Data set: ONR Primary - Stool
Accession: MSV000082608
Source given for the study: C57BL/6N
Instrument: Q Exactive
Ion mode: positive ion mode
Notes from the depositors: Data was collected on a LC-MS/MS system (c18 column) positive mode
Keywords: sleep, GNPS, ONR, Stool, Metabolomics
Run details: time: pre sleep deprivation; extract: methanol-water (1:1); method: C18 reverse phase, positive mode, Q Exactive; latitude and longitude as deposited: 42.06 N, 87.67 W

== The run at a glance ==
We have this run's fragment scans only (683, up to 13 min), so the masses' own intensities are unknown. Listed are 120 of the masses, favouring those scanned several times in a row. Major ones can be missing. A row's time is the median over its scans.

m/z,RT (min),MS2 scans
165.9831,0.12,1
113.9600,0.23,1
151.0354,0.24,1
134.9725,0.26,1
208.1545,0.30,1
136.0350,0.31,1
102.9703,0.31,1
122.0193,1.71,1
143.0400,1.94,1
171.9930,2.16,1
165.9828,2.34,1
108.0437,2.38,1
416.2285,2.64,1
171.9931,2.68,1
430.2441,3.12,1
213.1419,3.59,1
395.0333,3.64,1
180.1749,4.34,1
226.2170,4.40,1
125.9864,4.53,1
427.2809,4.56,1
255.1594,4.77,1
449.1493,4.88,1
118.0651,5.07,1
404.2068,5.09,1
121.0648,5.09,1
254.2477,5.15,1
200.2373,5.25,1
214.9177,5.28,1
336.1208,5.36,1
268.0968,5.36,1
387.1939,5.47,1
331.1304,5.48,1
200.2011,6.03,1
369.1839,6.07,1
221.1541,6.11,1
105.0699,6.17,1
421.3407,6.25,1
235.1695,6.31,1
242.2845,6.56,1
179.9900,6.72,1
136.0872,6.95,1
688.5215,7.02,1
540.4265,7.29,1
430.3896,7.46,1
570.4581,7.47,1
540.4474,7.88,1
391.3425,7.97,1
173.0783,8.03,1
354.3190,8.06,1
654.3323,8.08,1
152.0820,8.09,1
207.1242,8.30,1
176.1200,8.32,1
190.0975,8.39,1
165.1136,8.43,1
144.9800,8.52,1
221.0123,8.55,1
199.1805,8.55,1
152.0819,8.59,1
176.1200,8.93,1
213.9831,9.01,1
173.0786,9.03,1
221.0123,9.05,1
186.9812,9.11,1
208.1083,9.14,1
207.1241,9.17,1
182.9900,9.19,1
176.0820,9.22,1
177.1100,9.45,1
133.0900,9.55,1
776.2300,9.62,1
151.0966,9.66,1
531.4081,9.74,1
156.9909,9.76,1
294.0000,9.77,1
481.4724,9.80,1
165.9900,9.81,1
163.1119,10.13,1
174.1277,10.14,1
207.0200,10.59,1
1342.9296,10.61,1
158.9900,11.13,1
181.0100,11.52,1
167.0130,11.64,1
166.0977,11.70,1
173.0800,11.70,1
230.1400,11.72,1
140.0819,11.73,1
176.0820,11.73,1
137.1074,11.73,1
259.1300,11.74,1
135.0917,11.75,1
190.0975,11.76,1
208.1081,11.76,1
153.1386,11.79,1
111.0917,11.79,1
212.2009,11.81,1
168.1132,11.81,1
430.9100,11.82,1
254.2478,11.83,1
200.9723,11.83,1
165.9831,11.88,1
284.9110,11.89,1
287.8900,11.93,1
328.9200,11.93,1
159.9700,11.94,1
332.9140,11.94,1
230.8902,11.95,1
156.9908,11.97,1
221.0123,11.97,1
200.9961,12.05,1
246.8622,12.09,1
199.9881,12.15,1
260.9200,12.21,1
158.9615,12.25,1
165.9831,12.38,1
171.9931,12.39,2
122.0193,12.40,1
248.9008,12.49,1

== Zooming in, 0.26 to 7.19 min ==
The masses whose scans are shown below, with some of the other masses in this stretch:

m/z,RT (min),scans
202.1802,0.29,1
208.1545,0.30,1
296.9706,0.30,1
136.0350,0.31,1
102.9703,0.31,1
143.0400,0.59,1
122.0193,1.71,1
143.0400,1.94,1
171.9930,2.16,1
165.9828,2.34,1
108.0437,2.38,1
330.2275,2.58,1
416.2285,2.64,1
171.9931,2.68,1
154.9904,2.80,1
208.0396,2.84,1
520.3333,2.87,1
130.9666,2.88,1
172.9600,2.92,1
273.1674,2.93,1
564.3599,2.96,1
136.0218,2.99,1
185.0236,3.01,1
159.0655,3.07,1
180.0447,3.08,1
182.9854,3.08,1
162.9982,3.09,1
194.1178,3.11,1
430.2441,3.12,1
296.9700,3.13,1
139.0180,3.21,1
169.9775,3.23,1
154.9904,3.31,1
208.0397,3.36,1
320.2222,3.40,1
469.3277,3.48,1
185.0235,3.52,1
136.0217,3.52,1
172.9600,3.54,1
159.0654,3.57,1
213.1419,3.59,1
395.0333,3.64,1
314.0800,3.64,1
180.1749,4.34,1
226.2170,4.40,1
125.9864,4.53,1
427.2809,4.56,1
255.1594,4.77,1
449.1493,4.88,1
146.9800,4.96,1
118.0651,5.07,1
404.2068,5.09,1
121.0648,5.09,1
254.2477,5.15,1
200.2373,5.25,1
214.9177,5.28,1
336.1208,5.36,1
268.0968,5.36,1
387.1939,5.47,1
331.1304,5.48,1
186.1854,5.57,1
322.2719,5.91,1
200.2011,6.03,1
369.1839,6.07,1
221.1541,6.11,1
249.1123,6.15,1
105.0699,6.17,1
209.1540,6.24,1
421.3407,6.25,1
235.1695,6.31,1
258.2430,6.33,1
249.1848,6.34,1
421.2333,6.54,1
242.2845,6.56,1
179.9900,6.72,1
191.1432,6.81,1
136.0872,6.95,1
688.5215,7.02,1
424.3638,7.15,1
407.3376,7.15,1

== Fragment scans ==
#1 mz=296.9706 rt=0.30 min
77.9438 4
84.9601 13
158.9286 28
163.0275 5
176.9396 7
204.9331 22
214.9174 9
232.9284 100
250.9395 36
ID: Reads as inorganic or metal-containing ion.

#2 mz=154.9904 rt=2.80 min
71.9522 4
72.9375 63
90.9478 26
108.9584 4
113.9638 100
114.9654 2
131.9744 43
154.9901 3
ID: Reads as inorganic or metal-containing ion.

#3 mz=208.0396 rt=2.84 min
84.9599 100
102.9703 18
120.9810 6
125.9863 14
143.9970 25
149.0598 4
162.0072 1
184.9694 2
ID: Reads as calcium adduct ion (CaC7H10N3O2+).

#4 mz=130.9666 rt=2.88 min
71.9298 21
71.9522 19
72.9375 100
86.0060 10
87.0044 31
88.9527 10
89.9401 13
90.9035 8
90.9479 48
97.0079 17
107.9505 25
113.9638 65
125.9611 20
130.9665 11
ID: Reads as inorganic or metal-containing ion.

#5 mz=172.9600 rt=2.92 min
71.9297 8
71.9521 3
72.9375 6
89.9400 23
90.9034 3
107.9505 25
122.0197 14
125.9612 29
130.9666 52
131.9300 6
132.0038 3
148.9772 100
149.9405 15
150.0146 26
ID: Reads as inorganic or metal-containing ion.

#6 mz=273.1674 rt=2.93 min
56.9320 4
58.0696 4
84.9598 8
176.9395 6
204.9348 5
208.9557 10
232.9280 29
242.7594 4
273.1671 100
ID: Reads as inorganic or metal-containing ion. A better scan would help confirm this.

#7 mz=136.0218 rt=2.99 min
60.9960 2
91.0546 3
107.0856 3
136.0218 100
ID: Ion formula probably C7H6NS+.

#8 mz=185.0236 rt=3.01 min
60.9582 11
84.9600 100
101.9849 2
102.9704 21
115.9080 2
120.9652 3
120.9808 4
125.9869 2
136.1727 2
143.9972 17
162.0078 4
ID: Reads as inorganic or metal-containing ion.

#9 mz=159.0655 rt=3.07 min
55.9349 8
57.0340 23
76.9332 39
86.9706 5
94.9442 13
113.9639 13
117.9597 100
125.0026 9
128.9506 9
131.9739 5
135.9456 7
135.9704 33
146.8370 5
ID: Ion formula probably C7H11O4+. A better scan would help confirm this. Some main peaks are unassigned, so the spectrum may be mixed.

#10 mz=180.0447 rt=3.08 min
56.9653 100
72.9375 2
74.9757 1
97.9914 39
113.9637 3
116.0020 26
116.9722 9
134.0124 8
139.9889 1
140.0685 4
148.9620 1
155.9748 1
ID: Reads as calcium adduct ion (CaC6H10N3O+).

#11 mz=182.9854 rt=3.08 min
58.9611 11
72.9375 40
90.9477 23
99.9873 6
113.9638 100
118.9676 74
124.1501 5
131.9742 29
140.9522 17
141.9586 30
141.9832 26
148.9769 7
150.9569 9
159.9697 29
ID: Reads as inorganic or metal-containing ion.

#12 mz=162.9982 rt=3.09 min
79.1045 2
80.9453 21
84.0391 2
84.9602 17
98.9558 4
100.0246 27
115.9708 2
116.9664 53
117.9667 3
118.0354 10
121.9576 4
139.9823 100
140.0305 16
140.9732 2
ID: Reads as inorganic or metal-containing ion.

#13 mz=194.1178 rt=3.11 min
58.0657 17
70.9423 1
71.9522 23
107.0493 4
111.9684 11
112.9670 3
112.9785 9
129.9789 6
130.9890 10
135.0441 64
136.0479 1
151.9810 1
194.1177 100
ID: Likely formula C11H16NO2 ([M]+, ion C11H16NO2+).
Peaks:
194.1177 precursor
135.0441 C8H7O2+ (loss of C3H9N)
107.0493 C7H7O+ (loss of C4H9NO)
58.0657 C3H8N+
Ranked candidates for C11H16NO2 [M]+:
(4-carboxyphenyl)methyl-trimethylazanium, C[N+](C)(C)Cc1ccc(C(=O)O)cc1 (0.48)
(3-carboxyphenyl)methyl-trimethylazanium, C[N+](C)(C)Cc1cccc(C(=O)O)c1 (0.03)
other (0.49)

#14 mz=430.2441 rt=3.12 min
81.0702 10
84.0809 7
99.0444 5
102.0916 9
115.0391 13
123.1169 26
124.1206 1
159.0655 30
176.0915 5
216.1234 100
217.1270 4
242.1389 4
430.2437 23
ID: [M+H]+ of C21H35NO8, probably COC(=O)CCC(=O)OCCN1C(C)(C)CC(OC(=O)CCC(=O)OC)CC1(C)C. Likely class: Carboxylic acids and derivatives.
Peaks:
430.2437 precursor
216.1234 C10H18NO4+
176.0915 C7H14NO4+
159.0655 C7H11O4+
123.1169 C9H15+
115.0391 C5H7O3+
102.0916 C5H12NO+
99.0444 C5H7O2+
84.0809 C5H10N+ tetrahydropyridinium (piperidine type)
81.0702 C6H9+
Ranked candidates for C21H35NO8 [M+H]+:
COC(=O)CCC(=O)OCCN1C(C)(C)CC(OC(=O)CCC(=O)OC)CC1(C)C (0.78)
other (0.22)

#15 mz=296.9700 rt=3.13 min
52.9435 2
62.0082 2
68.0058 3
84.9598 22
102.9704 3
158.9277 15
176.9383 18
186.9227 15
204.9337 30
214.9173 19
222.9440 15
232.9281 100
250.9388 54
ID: Reads as inorganic or metal-containing ion.

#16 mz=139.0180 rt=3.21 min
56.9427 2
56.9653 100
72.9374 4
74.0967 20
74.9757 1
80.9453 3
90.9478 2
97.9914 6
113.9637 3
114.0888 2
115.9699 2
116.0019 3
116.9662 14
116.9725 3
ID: Reads as inorganic or metal-containing ion.

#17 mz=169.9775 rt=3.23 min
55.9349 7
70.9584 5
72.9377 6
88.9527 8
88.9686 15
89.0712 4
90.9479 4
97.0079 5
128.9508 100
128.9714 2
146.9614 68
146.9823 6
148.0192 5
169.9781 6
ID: Reads as inorganic or metal-containing ion.

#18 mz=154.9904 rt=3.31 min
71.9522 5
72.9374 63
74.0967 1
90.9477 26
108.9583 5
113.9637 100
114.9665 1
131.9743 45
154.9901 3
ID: Reads as inorganic or metal-containing ion.

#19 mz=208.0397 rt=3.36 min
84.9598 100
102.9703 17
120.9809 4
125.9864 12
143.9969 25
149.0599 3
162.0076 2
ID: Reads as calcium adduct ion (CaC7H10N3O2+).

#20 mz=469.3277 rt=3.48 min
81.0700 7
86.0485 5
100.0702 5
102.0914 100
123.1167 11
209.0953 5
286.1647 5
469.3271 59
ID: Ion formula probably C25H45N2O6+.
Peaks:
469.3271 precursor
286.1647 C14H24NO5+
209.0953 C15H13O+
123.1167 C9H15+
102.0914 C5H12NO+
81.0700 C6H9+

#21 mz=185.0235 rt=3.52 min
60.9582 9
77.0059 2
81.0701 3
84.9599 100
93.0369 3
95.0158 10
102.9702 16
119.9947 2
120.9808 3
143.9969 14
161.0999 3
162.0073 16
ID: Reads as inorganic or metal-containing ion.

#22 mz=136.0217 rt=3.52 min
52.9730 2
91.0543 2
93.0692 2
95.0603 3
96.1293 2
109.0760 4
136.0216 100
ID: Ion formula probably C7H6NS+. A better scan would help confirm this.

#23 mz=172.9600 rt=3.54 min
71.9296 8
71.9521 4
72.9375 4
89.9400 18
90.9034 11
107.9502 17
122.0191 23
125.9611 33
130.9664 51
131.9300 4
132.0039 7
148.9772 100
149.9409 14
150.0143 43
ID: Reads as inorganic or metal-containing ion.

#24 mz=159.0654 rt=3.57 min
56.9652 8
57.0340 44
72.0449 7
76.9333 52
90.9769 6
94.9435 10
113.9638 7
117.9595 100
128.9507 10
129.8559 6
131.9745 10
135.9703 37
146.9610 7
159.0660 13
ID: Ion formula probably C7H11O4+. A better scan would help confirm this.

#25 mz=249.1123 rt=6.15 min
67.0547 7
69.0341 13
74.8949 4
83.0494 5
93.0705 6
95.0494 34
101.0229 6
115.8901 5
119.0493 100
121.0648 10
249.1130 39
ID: The ion is C14H17O4+. A better scan would help confirm this.
Peaks:
249.1130 precursor
121.0648 C8H9O+
119.0493 C8H7O+
101.0229 C4H5O3+
95.0494 C6H7O+
93.0705 C7H9+
83.0494 C5H7O+
69.0341 C4H5O+
67.0547 C5H7+

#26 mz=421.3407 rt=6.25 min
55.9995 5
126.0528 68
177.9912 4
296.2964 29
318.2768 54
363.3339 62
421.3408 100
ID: Likely pendecamaine, CCCCCCCCCCCCCCCC(=O)NCCC[N+](C)(C)CC(=O)[O-] or a close isomer (C23H46N2O3, [M+Na]+).
Peaks:
421.3408 precursor
363.3339 C21H44N2NaO+ (loss of C2H2O2)
318.2768 C19H37NNaO+
126.0528 C4H9NNaO2+

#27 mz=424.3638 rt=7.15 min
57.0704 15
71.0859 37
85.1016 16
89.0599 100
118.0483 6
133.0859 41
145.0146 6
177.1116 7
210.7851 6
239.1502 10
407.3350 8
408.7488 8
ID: Tentatively Laureth-5, CCCCCCCCCCCCOCCOCCOCCOCCOCCO or a related isomer (C22H46O6, [M+NH4]+). Likely class: Organooxygen compounds.
Peaks:
407.3350 C22H47O6+ (loss of NH3)
85.1016 C6H13+
71.0859 C5H11+
57.0704 C4H9+

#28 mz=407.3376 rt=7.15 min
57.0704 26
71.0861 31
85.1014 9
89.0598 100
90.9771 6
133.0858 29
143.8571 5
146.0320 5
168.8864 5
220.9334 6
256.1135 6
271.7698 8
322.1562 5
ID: Elutes with scan 27, and the two masses fit one molecule, C22H46O6, as [M+NH4]+ there and [M+H]+ here. Likely Laureth-5, CCCCCCCCCCCCOCCOCCOCCOCCOCCO or a close isomer (C22H46O6, [M+H]+). Likely class: Organooxygen compounds.
Peaks:
85.1014 C6H13+
71.0861 C5H11+
57.0704 C4H9+

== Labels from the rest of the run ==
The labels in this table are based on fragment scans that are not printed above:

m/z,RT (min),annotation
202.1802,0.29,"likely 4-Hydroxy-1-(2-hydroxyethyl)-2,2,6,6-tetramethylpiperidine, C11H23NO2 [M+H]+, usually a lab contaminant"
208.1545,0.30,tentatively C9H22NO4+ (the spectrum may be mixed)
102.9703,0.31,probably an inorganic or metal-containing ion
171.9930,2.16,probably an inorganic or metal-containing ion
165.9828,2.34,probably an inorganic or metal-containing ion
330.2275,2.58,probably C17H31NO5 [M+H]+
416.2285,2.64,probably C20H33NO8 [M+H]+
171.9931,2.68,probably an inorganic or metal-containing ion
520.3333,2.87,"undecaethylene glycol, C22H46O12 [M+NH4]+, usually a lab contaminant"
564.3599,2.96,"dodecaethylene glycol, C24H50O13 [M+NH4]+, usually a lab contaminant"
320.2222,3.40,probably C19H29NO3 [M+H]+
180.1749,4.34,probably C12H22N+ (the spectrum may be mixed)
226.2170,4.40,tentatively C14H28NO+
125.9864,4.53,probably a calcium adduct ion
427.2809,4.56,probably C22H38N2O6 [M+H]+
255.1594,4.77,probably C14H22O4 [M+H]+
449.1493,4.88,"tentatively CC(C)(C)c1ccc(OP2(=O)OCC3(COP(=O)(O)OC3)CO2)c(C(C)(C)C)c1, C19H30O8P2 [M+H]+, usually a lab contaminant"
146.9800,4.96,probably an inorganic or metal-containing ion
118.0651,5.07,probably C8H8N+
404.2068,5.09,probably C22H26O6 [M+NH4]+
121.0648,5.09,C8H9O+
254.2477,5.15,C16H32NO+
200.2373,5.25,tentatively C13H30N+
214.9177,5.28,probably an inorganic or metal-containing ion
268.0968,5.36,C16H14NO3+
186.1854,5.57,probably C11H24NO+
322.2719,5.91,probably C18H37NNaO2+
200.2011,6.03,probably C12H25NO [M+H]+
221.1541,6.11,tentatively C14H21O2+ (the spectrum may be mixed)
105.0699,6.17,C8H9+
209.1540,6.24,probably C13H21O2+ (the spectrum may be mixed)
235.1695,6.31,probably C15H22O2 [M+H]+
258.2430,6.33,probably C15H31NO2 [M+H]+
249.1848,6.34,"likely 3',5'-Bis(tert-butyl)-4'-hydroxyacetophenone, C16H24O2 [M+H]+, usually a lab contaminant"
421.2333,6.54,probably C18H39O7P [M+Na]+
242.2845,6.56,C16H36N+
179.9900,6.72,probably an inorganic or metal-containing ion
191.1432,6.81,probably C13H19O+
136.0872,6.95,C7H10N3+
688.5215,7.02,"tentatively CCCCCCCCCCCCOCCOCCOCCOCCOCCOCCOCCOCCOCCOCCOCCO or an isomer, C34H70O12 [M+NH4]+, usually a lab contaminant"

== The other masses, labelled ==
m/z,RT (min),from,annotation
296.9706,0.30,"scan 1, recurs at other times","probably an inorganic or metal-containing ion (perhaps background, or a peak's tail)"
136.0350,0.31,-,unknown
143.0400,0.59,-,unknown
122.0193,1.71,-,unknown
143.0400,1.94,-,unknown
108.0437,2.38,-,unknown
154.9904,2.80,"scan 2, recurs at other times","probably an inorganic or metal-containing ion (perhaps background, or a peak's tail)"
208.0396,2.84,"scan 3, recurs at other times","probably a calcium adduct ion (perhaps background, or a peak's tail)"
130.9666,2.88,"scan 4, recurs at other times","probably an inorganic or metal-containing ion (perhaps background, or a peak's tail)"
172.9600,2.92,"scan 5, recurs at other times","probably an inorganic or metal-containing ion (perhaps background, or a peak's tail)"
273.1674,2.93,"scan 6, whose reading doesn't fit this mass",unknown
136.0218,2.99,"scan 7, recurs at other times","tentatively C7H6NS+ (perhaps background, or a peak's tail)"
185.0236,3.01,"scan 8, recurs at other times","probably an inorganic or metal-containing ion (perhaps background, or a peak's tail)"
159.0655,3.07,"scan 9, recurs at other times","tentatively C7H11O4+ (the spectrum may be mixed) (perhaps background, or a peak's tail)"
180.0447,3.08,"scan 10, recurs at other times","probably a calcium adduct ion (perhaps background, or a peak's tail)"
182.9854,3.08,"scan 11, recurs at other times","probably an inorganic or metal-containing ion (perhaps background, or a peak's tail)"
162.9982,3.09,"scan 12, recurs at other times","probably an inorganic or metal-containing ion (perhaps background, or a peak's tail)"
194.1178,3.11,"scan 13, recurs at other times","probably C11H16NO2 [M]+ (perhaps background, or a peak's tail)"
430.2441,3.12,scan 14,"likely COC(=O)CCC(=O)OCCN1C(C)(C)CC(OC(=O)CCC(=O)OC)CC1(C)C, C21H35NO8 [M+H]+, usually a lab contaminant"
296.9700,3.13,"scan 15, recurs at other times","probably an inorganic or metal-containing ion (perhaps background, or a peak's tail)"
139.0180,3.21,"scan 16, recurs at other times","probably an inorganic or metal-containing ion (perhaps background, or a peak's tail)"
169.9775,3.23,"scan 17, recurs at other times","probably an inorganic or metal-containing ion (perhaps background, or a peak's tail)"
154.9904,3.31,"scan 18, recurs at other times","probably an inorganic or metal-containing ion (perhaps background, or a peak's tail)"
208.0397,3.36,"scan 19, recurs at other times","probably a calcium adduct ion (perhaps background, or a peak's tail)"
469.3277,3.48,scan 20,tentatively C25H45N2O6+
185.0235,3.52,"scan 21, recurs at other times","probably an inorganic or metal-containing ion (perhaps background, or a peak's tail)"
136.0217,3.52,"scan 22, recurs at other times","tentatively C7H6NS+ (perhaps background, or a peak's tail)"
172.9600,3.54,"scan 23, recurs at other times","probably an inorganic or metal-containing ion (perhaps background, or a peak's tail)"
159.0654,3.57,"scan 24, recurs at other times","tentatively C7H11O4+ (perhaps background, or a peak's tail)"
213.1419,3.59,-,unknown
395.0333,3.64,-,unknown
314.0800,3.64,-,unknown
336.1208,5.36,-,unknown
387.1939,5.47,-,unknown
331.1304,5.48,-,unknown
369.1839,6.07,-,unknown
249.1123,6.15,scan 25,probably C14H17O4+
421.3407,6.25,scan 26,"likely pendecamaine or an isomer, C23H46N2O3 [M+Na]+, usually a lab contaminant"
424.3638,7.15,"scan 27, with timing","probably [M+NH4]+ of the molecule that gives 407.3376 (likely Laureth-5 or an isomer), usually a lab contaminant"
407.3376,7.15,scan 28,"likely Laureth-5 or an isomer, C22H46O6 [M+H]+, usually a lab contaminant"

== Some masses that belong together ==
- At 7.15 min, 2 masses probably come from one molecule, likely Laureth-5 or an isomer (C22H46O6), usually a lab contaminant: 407.3376 [M+H]+ and 424.3638 [M+NH4]+.